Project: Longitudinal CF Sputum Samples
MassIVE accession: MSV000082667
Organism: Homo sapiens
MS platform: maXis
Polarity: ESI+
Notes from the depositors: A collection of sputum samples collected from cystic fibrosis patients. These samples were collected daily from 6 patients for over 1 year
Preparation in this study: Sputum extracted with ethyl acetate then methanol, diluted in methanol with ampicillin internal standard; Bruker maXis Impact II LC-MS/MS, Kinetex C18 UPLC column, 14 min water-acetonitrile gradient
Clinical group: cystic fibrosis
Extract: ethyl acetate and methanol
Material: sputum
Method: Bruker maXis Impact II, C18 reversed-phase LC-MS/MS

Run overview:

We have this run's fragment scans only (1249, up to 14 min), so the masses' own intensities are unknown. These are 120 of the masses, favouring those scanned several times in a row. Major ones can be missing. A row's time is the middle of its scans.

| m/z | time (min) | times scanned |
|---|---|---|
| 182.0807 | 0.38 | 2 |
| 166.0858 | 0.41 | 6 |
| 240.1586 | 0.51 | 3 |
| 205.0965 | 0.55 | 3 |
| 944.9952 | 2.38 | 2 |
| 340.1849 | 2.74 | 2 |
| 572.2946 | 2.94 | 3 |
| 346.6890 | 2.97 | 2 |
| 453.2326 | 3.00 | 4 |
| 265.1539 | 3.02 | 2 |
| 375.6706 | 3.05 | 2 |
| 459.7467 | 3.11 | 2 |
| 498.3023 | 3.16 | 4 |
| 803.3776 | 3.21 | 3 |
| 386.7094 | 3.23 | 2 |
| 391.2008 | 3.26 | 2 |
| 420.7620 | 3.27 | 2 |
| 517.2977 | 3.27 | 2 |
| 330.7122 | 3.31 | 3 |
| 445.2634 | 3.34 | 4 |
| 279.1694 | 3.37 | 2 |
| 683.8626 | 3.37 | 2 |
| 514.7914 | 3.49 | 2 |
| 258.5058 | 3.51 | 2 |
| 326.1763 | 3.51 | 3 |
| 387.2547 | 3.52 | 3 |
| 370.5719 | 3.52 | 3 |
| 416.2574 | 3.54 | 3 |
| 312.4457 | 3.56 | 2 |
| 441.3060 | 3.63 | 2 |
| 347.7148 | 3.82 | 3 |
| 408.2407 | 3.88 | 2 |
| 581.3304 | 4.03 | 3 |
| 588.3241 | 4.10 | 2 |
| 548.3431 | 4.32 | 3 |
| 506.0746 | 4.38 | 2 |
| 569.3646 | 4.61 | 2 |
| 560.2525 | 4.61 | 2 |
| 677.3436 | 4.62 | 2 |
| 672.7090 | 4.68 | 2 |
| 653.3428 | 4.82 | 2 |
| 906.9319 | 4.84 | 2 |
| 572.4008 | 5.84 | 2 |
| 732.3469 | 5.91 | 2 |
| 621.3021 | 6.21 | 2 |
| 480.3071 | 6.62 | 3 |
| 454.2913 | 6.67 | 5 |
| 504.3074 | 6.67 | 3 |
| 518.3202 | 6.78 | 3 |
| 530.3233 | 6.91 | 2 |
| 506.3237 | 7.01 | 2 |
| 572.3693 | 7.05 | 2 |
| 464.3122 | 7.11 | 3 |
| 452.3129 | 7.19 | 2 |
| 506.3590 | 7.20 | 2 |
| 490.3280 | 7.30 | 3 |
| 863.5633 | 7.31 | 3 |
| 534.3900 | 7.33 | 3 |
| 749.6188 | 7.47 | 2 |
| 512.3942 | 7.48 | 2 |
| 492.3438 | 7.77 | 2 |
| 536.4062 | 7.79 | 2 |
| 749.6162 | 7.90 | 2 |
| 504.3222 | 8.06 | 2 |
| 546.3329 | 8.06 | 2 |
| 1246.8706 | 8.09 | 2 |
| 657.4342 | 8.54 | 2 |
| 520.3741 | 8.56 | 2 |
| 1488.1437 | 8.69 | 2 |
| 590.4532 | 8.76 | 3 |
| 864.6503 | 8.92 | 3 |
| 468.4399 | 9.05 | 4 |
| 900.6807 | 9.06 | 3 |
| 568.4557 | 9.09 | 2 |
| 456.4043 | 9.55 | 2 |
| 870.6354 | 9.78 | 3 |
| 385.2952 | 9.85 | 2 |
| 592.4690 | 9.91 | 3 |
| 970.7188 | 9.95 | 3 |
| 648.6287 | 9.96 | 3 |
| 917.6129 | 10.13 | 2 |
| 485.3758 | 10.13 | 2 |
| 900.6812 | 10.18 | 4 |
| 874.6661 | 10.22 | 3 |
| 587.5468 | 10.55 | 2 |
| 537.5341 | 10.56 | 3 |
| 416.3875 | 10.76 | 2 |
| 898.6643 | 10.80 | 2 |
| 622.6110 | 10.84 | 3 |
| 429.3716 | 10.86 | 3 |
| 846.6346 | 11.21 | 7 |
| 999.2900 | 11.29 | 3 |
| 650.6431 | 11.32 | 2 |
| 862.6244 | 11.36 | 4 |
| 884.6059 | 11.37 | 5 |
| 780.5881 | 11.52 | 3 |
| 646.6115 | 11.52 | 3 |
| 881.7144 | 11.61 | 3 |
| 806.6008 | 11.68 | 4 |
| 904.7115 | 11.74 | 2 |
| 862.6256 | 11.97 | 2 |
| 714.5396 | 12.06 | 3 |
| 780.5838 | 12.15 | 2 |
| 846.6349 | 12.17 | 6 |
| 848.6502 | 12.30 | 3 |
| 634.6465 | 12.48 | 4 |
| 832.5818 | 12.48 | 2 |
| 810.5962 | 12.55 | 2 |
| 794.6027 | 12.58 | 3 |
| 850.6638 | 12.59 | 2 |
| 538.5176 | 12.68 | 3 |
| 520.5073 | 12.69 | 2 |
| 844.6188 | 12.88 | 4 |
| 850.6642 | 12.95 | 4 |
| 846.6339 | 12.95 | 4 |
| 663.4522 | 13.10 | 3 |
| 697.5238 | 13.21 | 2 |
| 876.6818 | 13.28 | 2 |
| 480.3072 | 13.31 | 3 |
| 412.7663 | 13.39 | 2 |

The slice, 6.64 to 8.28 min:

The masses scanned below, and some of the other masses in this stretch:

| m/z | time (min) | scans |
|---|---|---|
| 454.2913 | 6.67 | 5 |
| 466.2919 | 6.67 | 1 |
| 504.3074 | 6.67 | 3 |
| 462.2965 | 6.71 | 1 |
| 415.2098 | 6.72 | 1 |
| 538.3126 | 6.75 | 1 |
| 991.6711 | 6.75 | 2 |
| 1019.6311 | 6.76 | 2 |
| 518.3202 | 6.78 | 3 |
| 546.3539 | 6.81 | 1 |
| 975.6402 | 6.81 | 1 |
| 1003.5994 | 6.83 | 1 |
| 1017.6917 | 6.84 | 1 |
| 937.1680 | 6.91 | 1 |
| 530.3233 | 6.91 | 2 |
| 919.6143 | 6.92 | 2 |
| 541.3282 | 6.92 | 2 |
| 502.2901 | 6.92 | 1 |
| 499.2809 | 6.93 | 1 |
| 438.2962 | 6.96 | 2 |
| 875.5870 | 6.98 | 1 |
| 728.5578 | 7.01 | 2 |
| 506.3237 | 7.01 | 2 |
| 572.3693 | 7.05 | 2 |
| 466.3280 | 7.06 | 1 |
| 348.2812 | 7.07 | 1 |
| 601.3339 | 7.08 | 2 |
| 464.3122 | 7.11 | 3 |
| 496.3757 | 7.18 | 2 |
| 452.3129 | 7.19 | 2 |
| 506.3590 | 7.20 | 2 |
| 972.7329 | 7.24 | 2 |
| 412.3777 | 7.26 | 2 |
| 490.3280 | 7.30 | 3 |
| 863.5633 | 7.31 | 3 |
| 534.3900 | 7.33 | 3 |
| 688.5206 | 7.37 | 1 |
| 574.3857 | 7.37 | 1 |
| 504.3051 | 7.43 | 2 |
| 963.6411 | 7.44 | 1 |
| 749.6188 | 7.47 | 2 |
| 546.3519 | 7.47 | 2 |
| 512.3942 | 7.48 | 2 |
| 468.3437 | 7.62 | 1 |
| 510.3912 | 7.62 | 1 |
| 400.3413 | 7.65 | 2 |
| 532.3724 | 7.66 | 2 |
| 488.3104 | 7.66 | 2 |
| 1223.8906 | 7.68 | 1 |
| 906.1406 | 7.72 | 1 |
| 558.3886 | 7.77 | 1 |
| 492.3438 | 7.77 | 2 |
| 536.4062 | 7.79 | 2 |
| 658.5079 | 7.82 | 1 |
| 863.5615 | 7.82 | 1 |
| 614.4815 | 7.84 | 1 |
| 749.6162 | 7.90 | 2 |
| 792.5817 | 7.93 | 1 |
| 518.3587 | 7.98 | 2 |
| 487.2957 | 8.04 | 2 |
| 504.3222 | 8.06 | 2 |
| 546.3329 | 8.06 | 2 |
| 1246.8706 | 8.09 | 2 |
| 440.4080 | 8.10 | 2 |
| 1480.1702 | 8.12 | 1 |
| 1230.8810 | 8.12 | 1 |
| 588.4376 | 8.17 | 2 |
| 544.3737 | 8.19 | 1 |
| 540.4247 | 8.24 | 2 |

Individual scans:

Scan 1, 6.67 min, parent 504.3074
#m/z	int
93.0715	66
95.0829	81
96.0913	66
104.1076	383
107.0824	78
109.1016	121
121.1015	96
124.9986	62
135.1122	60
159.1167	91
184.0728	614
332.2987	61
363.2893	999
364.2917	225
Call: Ion formula C25H47NO7P+; adduct and structure open. This scan alone may not settle the call.
Peak formulas, by exact mass: 363.2893 C23H39O3+ | 159.1167 C12H15+ | 124.9986 C2H6O4P+ | 121.1015 C9H13+ | 109.1016 C8H13+ | 104.1076 C5H14NO+

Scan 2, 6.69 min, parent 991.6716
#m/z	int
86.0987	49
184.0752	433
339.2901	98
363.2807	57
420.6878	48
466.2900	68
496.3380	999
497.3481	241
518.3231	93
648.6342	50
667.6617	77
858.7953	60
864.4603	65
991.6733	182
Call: Ion formula C48H101N2O14P2+; adduct and structure open. This scan alone may not settle the call.
Peak formulas, by exact mass: 991.6733 C48H101N2O14P2+ (precursor) | 496.3380 C24H51NO7P+

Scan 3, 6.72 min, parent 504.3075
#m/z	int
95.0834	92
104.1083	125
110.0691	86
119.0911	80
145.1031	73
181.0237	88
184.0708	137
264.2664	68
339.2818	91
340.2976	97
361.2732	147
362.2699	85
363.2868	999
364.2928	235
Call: Best ion formula, uncertain: C25H47NO7P+.

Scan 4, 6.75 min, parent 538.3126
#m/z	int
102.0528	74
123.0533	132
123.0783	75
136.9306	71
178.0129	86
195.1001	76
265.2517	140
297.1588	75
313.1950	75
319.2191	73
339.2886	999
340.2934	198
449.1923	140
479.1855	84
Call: Likely formula C25H48NO9P ([M+H]+, ion C25H49NO9P+).
Possible structures for C25H48NO9P [M+H]+ (probability): 0.22 CCCCCCCCC=CCCCCCCCC(=O)OCC(O)COP(=O)(O)OCC(N)C(=O)OC | 0.21 CCCCCCCCC=CCCCCCCCC(=O)OCC(O)COP(=O)(O)OC(C)C(N)C(=O)O | 0.07 CCCCCCCCC=CCCCCCCCC(=O)OCC(COC)OP(=O)(O)OCC(N)C(=O)O | 0.50 not listed
Peak formulas, by exact mass: 339.2886 C21H39O3+ | 265.2517 C18H33O+ | 195.1001 C11H15O3+

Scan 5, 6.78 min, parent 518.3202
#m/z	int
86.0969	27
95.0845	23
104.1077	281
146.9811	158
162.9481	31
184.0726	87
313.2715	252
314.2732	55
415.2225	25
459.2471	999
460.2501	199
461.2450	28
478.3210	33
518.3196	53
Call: Lipid LPC 16:0 (C24H50NO7P, [M+Na]+); chains and positions are not fixed.
Peak formulas, by exact mass: 518.3196 C24H50NNaO7P+ (precursor) | 459.2471 C21H41NaO7P+ loss of C3H9N | 146.9811 C2H5NaO4P+ | 104.1077 C5H14NO+

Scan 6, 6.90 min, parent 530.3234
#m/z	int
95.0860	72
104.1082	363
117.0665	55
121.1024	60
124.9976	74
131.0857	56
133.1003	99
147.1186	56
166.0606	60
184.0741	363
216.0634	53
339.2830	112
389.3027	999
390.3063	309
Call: Ion formula C27H49NO7P+; adduct and structure open.

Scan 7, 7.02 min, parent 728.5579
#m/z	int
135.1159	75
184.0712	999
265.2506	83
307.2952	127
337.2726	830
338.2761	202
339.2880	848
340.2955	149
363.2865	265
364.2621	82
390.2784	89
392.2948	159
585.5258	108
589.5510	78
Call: Ion formula C41H79NO7P+; adduct and structure open.
Peak formulas, by exact mass: 392.2948 C27H38NO+ | 390.2784 C27H36NO+ | 364.2621 C25H34NO+ | 339.2880 C21H39O3+ | 337.2726 C21H37O3+ | 135.1159 C10H15+

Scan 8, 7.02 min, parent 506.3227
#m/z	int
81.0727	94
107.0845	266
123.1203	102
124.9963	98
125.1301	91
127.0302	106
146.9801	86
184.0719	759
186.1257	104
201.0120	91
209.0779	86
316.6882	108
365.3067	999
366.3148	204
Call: Best ion formula, uncertain: C25H49NO7P+.

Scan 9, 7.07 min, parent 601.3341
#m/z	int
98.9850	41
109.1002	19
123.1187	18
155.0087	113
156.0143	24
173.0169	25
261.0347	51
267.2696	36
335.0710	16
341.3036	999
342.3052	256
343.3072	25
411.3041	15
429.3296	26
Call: A weak lead: LPI 18:0, C27H53O12P, [M+H]+. This ion alone may not settle the call.
Peak formulas, by exact mass: 341.3036 C21H41O3+

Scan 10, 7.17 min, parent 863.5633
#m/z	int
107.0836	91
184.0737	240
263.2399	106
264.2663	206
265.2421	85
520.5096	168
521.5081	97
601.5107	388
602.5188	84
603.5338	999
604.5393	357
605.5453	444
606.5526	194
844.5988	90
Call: Likely formula C45H83O13P ([M+H]+, ion C45H84O13P+). Class: Glycerophospholipids.
Peak formulas, by exact mass: 603.5338 C39H71O4+ | 521.5081 C38H65+

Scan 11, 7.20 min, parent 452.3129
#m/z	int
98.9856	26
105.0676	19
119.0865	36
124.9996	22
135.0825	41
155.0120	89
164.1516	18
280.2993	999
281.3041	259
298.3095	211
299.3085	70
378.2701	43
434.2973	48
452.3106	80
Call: Best ion formula, uncertain: C22H47NO6P+. This scan alone may not settle the call.
Peak formulas, by exact mass: 452.3106 C22H47NO6P+ (precursor) | 298.3095 C19H40NO+ | 280.2993 C19H38N+

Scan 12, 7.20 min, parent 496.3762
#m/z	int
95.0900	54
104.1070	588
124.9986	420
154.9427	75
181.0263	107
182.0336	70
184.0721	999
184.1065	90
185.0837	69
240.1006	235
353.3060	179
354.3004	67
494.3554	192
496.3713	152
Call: Likely the lipid LPC O-17:0 (C25H54NO6P, [M+H]+).
Peak formulas, by exact mass: 496.3713 C25H55NO6P+ (precursor) | 181.0263 C5H10O5P+ | 124.9986 C2H6O4P+ | 104.1070 C5H14NO+

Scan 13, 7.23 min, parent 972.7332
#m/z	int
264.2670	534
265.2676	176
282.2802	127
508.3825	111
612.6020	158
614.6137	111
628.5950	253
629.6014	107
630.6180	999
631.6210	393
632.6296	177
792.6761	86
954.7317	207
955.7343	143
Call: Lipid Hex2Cer 42:2;O2 (C54H101NO13, [M+H]+); chains and positions are not fixed. This scan alone may not settle the call.
Peak formulas, by exact mass: 632.6296 C42H82NO2+ | 630.6180 C42H80NO2+ | 508.3825 C26H54NO8+ | 264.2670 C18H34N+

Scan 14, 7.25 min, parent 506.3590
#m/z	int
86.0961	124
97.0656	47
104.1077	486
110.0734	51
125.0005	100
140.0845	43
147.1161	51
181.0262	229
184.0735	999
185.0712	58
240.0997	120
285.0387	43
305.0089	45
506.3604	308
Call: A weak lead: LPC O-18:2, C26H52NO6P, [M+H]+. This scan alone may not settle the call.
Peak formulas, by exact mass: 506.3604 C26H53NO6P+ (precursor) | 240.0997 C8H19NO5P+ | 181.0262 C5H10O5P+ | 147.1161 C11H15+ | 125.0005 C2H6O4P+ | 104.1077 C5H14NO+ | 86.0961 C5H12N+

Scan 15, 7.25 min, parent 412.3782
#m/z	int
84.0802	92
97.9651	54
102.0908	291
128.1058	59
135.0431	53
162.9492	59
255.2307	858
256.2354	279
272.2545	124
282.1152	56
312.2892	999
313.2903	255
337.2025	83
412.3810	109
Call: Ion formula C25H50NO3+; adduct and structure open. This scan alone may not settle the call.
Peak formulas, by exact mass: 412.3810 C25H50NO3+ (precursor) | 312.2892 C19H38NO2+ | 255.2307 C16H31O2+ | 128.1058 C7H14NO+ | 102.0908 C5H12NO+ | 84.0802 C5H10N+

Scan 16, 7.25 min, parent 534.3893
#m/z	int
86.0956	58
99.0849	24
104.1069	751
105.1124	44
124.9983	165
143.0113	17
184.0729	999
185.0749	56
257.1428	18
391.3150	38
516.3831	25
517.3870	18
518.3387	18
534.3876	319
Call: Likely formula C28H56NO6P ([M+H]+, ion C28H57NO6P+). Class: Glycerophospholipids.
Peak formulas, by exact mass: 534.3876 C28H57NO6P+ (precursor) | 104.1069 C5H14NO+ | 86.0956 C5H12N+

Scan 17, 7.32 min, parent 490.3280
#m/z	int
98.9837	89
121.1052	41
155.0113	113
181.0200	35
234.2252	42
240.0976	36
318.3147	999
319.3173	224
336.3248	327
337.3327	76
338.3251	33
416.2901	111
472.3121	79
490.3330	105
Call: Likely formula C25H48NO6P ([M+H]+, ion C25H49NO6P+).
Possible structures for C25H48NO6P [M+H]+ (probability): 0.06 CCC=CCC=CCC=CCCCCCCCCCCNCCOP(=O)(O)OCC(O)CO (in silico) | 0.04 CCCCCCCCC=CCCCCCCCCC#COCC(O)COP(=O)(O)OCCN | 0.90 not listed
Peak formulas, by exact mass: 490.3330 C25H49NO6P+ (precursor) | 416.2901 C22H43NO4P+ loss of C3H6O2 | 336.3248 C22H42NO+ | 318.3147 C22H40N+ | 98.9837 H4O4P+

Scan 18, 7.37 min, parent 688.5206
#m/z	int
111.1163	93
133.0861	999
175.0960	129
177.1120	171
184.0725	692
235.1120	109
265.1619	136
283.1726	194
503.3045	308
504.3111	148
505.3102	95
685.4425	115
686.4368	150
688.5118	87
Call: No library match. No confident formula. By mass alone: 133.0861 C6H13O3+, 111.1163 C8H15+.

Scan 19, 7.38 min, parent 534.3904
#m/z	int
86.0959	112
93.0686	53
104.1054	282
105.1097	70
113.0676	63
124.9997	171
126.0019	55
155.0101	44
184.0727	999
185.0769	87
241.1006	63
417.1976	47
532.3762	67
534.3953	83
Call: A weak lead: LPC O-20:2, C28H56NO6P, [M+H]+. This scan alone may not settle the call.
Peak formulas, by exact mass: 534.3953 C28H57NO6P+ (precursor) | 155.0101 C3H8O5P+ | 124.9997 C2H6O4P+ | 86.0959 C5H12N+

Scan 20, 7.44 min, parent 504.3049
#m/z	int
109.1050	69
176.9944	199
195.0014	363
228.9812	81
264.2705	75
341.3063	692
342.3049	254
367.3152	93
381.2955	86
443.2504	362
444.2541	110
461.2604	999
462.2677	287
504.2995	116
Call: Ion formula C23H48NNaO7P+; adduct and structure open. This scan alone may not settle the call.

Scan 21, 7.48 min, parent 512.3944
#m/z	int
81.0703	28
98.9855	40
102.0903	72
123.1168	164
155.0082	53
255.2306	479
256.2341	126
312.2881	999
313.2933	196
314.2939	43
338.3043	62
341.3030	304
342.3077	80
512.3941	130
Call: Best ion formula, uncertain: C29H54NO6+. This scan alone may not settle the call.
Peak formulas, by exact mass: 512.3941 C29H54NO6+ (precursor) | 341.3030 C21H41O3+ | 338.3043 C21H40NO2+ | 312.2881 C19H38NO2+ | 255.2306 C16H31O2+ | 123.1168 C9H15+ | 102.0903 C5H12NO+

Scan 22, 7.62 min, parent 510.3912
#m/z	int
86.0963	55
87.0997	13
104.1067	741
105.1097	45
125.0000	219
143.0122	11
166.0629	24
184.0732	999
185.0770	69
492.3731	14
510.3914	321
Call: Likely the lipid LPC O-18:0 (C26H56NO6P, [M+H]+).
Peak formulas, by exact mass: 510.3914 C26H57NO6P+ (precursor) | 125.0000 C2H6O4P+ | 104.1067 C5H14NO+ | 86.0963 C5H12N+

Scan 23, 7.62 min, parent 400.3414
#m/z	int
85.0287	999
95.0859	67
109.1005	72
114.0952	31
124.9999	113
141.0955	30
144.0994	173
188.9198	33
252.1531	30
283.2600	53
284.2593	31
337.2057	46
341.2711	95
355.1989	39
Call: Ion formula C23H46NO4+; adduct and structure open. This scan alone may not settle the call.
Peak formulas, by exact mass: 109.1005 C8H13+ | 95.0859 C7H11+ | 85.0287 C4H5O2+

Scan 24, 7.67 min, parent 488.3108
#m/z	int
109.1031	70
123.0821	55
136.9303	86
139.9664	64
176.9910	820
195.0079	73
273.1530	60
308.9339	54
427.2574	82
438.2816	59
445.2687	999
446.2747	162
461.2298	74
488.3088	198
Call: A weak lead: LPE O-18:1, C23H48NO6P, [M+Na]+.
Peak formulas, by exact mass: 488.3088 C23H48NNaO6P+ (precursor) | 445.2687 C21H43NaO6P+ loss of C2H5N | 427.2574 C21H41NaO5P+ loss of C2H7NO | 176.9910 C3H7NaO5P+

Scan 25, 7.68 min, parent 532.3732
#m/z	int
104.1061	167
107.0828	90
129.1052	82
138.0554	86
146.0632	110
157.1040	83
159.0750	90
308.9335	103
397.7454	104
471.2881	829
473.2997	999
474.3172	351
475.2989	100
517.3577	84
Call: Appears at about the same time as scan 22, and the two masses fit one molecule, C26H56NO6P, as [M+H]+ there and [M+Na]+ here. A weak lead: LPC O-18:0, C26H56NO6P, [M+Na]+. Much of the strong signal is not assigned to this ion.

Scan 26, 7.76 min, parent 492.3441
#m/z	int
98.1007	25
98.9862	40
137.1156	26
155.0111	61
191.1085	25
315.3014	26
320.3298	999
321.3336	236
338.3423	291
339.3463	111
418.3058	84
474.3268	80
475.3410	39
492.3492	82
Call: Likely the lipid LPE O-20:2 (C25H50NO6P, [M+H]+).
Peak formulas, by exact mass: 492.3492 C25H51NO6P+ (precursor) | 418.3058 C22H45NO4P+ loss of C3H6O2 | 338.3423 C22H44NO+ | 320.3298 C22H42N+

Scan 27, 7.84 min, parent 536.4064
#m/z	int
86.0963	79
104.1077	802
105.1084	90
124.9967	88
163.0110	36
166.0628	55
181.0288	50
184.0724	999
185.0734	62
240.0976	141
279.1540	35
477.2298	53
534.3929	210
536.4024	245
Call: A weak lead: LPC O-20:1, C28H58NO6P, [M+H]+. This scan alone may not settle the call.
Peak formulas, by exact mass: 536.4024 C28H59NO6P+ (precursor) | 166.0628 C5H13NO3P+ | 104.1077 C5H14NO+ | 86.0963 C5H12N+

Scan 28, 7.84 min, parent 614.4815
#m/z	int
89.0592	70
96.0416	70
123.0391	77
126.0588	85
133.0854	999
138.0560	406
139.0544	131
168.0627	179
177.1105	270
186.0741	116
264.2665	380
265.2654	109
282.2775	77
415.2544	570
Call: Best ion formula, uncertain: C31H68NO10+.
Possible structures for C31H64O10 [M+NH4]+ (probability): 0.15 CCCCCCCCCCCCCOCCOCCOCCOCCOCCOCCOCCOCCOCCO | 0.03 CC(C)CCCCCCCCCCOCCOCCOCCOCCOCCOCCOCCOCCOCCO | 0.82 not listed
Peak formulas, by exact mass: 415.2544 C18H39O10+ | 282.2775 C18H36NO+ | 139.0544 C11H7+ | 133.0854 C6H13O3+ | 89.0592 C4H9O2+

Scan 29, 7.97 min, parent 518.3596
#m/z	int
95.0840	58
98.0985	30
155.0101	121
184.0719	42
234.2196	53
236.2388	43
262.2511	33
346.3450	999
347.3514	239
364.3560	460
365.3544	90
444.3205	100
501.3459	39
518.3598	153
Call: Best ion formula, uncertain: C27H53NO6P+. This scan alone may not settle the call.
Peak formulas, by exact mass: 518.3598 C27H53NO6P+ (precursor) | 364.3560 C24H46NO+ | 346.3450 C24H44N+ | 155.0101 C3H8O5P+

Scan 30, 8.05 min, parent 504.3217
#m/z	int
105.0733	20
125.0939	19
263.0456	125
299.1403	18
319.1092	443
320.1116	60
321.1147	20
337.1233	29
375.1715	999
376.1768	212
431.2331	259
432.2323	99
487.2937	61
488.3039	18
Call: Tentatively CC(C)(C)c1cc2c(c(C(C)(C)C)c1)OP(=O)(O)Oc1c(cc(C(C)(C)C)cc1C(C)(C)C)C2 (C29H43O4P, [M+NH4]+).
Possible structures for C29H43O4P [M+NH4]+ (probability): 0.60 CC(C)(C)c1cc2c(c(C(C)(C)C)c1)OP(=O)(O)Oc1c(cc(C(C)(C)C)cc1C(C)(C)C)C2 | 0.40 not listed
Peak formulas, by exact mass: 431.2331 C25H36O4P+ loss of C4H11N | 375.1715 C21H28O4P+ | 319.1092 C17H20O4P+ | 263.0456 C13H12O4P+

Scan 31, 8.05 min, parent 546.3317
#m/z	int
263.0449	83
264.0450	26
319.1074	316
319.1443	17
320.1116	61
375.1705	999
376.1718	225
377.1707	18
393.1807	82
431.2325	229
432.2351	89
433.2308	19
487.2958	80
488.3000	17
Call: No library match. Ranked ion formulas (unconfirmed): C33H44N3O4+ 0.26.

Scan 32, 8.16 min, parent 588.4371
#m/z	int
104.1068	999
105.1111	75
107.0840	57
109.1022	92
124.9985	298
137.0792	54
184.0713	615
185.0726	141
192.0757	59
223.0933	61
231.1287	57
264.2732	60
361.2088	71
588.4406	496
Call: Best ion formula, uncertain: C32H63NO6P+.

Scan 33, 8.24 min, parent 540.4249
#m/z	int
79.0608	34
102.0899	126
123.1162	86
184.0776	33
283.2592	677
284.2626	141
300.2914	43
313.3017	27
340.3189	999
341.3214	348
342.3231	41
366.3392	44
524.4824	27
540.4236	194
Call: Best ion formula, uncertain: C31H58NO6+. This scan alone may not settle the call.

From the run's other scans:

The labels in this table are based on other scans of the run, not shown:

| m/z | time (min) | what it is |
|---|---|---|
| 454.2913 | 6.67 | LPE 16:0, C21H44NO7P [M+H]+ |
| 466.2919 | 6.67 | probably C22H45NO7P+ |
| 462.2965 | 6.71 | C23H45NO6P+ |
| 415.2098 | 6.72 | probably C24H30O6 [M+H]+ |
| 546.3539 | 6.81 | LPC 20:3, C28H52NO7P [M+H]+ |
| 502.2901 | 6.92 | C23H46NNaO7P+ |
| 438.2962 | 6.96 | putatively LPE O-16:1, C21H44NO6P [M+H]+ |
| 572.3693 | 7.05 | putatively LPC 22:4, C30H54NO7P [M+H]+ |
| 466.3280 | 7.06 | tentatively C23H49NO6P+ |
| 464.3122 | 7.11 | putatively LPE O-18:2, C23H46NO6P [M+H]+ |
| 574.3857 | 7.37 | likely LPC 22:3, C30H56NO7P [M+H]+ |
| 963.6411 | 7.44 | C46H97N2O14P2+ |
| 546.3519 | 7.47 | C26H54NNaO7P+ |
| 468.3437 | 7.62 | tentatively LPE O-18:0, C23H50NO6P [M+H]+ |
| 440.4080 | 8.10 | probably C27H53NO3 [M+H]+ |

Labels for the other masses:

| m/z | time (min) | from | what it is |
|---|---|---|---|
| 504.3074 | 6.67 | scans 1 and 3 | probably C25H47NO7P+ |
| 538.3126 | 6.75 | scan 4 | probably C25H48NO9P [M+H]+ |
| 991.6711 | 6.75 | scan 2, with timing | probably [2M+H]+ of the molecule that gives 518.3202 (LPC 16:0) |
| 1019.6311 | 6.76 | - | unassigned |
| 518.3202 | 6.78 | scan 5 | LPC 16:0, C24H50NO7P [M+Na]+ |
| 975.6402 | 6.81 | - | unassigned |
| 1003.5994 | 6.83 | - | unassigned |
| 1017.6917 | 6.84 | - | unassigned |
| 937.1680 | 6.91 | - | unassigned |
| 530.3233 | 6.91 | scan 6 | probably C27H49NO7P+ |
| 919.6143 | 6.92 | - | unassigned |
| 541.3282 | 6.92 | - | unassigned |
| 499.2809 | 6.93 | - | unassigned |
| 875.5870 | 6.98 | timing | probably [2M+H]+ of the molecule that gives 438.2962 (putatively LPE O-16:1) |
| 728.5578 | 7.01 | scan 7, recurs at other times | C41H79NO7P+ (perhaps background, or a peak's tail) |
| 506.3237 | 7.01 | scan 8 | tentatively C25H49NO7P+ |
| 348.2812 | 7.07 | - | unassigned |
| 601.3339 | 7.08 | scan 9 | tentatively LPI 18:0, C27H53O12P [M+H]+ |
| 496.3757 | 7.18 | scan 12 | likely LPC O-17:0, C25H54NO6P [M+H]+ |
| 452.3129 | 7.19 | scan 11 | tentatively C22H47NO6P+ |
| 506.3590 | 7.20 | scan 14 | tentatively LPC O-18:2, C26H52NO6P [M+H]+ |
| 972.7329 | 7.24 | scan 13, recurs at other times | likely Hex2Cer 42:2;O2, C54H101NO13 [M+H]+ (perhaps background, or a peak's tail) |
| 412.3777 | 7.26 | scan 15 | probably C25H50NO3+ |
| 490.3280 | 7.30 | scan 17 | probably C25H48NO6P [M+H]+ |
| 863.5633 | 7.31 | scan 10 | probably C45H83O13P [M+H]+ |
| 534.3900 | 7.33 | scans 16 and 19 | tentatively LPC O-20:2, C28H56NO6P [M+H]+ |
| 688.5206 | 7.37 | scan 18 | unassigned |
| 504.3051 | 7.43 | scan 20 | probably C23H48NNaO7P+ |
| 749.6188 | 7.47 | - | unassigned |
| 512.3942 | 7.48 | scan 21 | tentatively C29H54NO6+ |
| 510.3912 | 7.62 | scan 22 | likely LPC O-18:0, C26H56NO6P [M+H]+ |
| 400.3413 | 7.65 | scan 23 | probably C23H46NO4+ |
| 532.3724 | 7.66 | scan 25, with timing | probably [M+Na]+ of the molecule that gives 510.3912 (likely LPC O-18:0) |
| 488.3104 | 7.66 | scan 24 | tentatively LPE O-18:1, C23H48NO6P [M+Na]+ |
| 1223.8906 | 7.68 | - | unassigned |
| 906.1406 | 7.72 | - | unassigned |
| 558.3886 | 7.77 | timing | probably [M+Na]+ of the molecule that gives 536.4062 (tentatively LPC O-20:1) |
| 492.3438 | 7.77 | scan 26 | likely LPE O-20:2, C25H50NO6P [M+H]+ |
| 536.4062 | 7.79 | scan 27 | tentatively LPC O-20:1, C28H58NO6P [M+H]+ |
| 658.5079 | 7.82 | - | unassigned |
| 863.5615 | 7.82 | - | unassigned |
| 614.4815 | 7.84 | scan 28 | tentatively C31H68NO10+ |
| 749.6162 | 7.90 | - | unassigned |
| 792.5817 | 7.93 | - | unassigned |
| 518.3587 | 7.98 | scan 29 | tentatively C27H53NO6P+ |
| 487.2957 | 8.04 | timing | probably [M+H]+ of the molecule that gives 504.3222 (C29H43O4P), usually a lab contaminant |
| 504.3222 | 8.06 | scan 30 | tentatively CC(C)(C)c1cc2c(c(C(C)(C)C)c1)OP(=O)(O)Oc1c(cc(C(C)(C)C)cc1C(C)(C)C)C2, C29H43O4P [M+NH4]+, usually a lab contaminant |
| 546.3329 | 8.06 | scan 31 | unassigned |
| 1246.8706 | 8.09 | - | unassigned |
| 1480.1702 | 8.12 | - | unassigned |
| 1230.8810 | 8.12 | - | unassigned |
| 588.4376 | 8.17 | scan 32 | tentatively C32H63NO6P+ |
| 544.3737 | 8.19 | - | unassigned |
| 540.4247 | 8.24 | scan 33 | tentatively C31H58NO6+ |

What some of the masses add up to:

- At 6.78 min, 2 masses probably come from one molecule, LPC 16:0 (C24H50NO7P): 518.3202 [M+Na]+ and 991.6711 [2M+H]+.
- At 6.96 min, 2 masses probably come from one molecule, putatively LPE O-16:1 (C21H44NO6P): 438.2962 [M+H]+ and 875.5870 [2M+H]+.
- At 7.62 min, 2 masses probably come from one molecule, likely LPC O-18:0 (C26H56NO6P): 510.3912 [M+H]+ and 532.3724 [M+Na]+.
- At 7.79 min, 2 masses probably come from one molecule, tentatively LPC O-20:1 (C28H58NO6P): 536.4062 [M+H]+ and 558.3886 [M+Na]+.
- At 8.06 min, 2 masses probably come from one molecule, tentatively CC(C)(C)c1cc2c(c(C(C)(C)C)c1)OP(=O)(O)Oc1c(cc(C(C)(C)C)cc1C(C)(C)C)C2 (C29H43O4P), usually a lab contaminant: 504.3222 [M+NH4]+ and 487.2957 [M+H]+.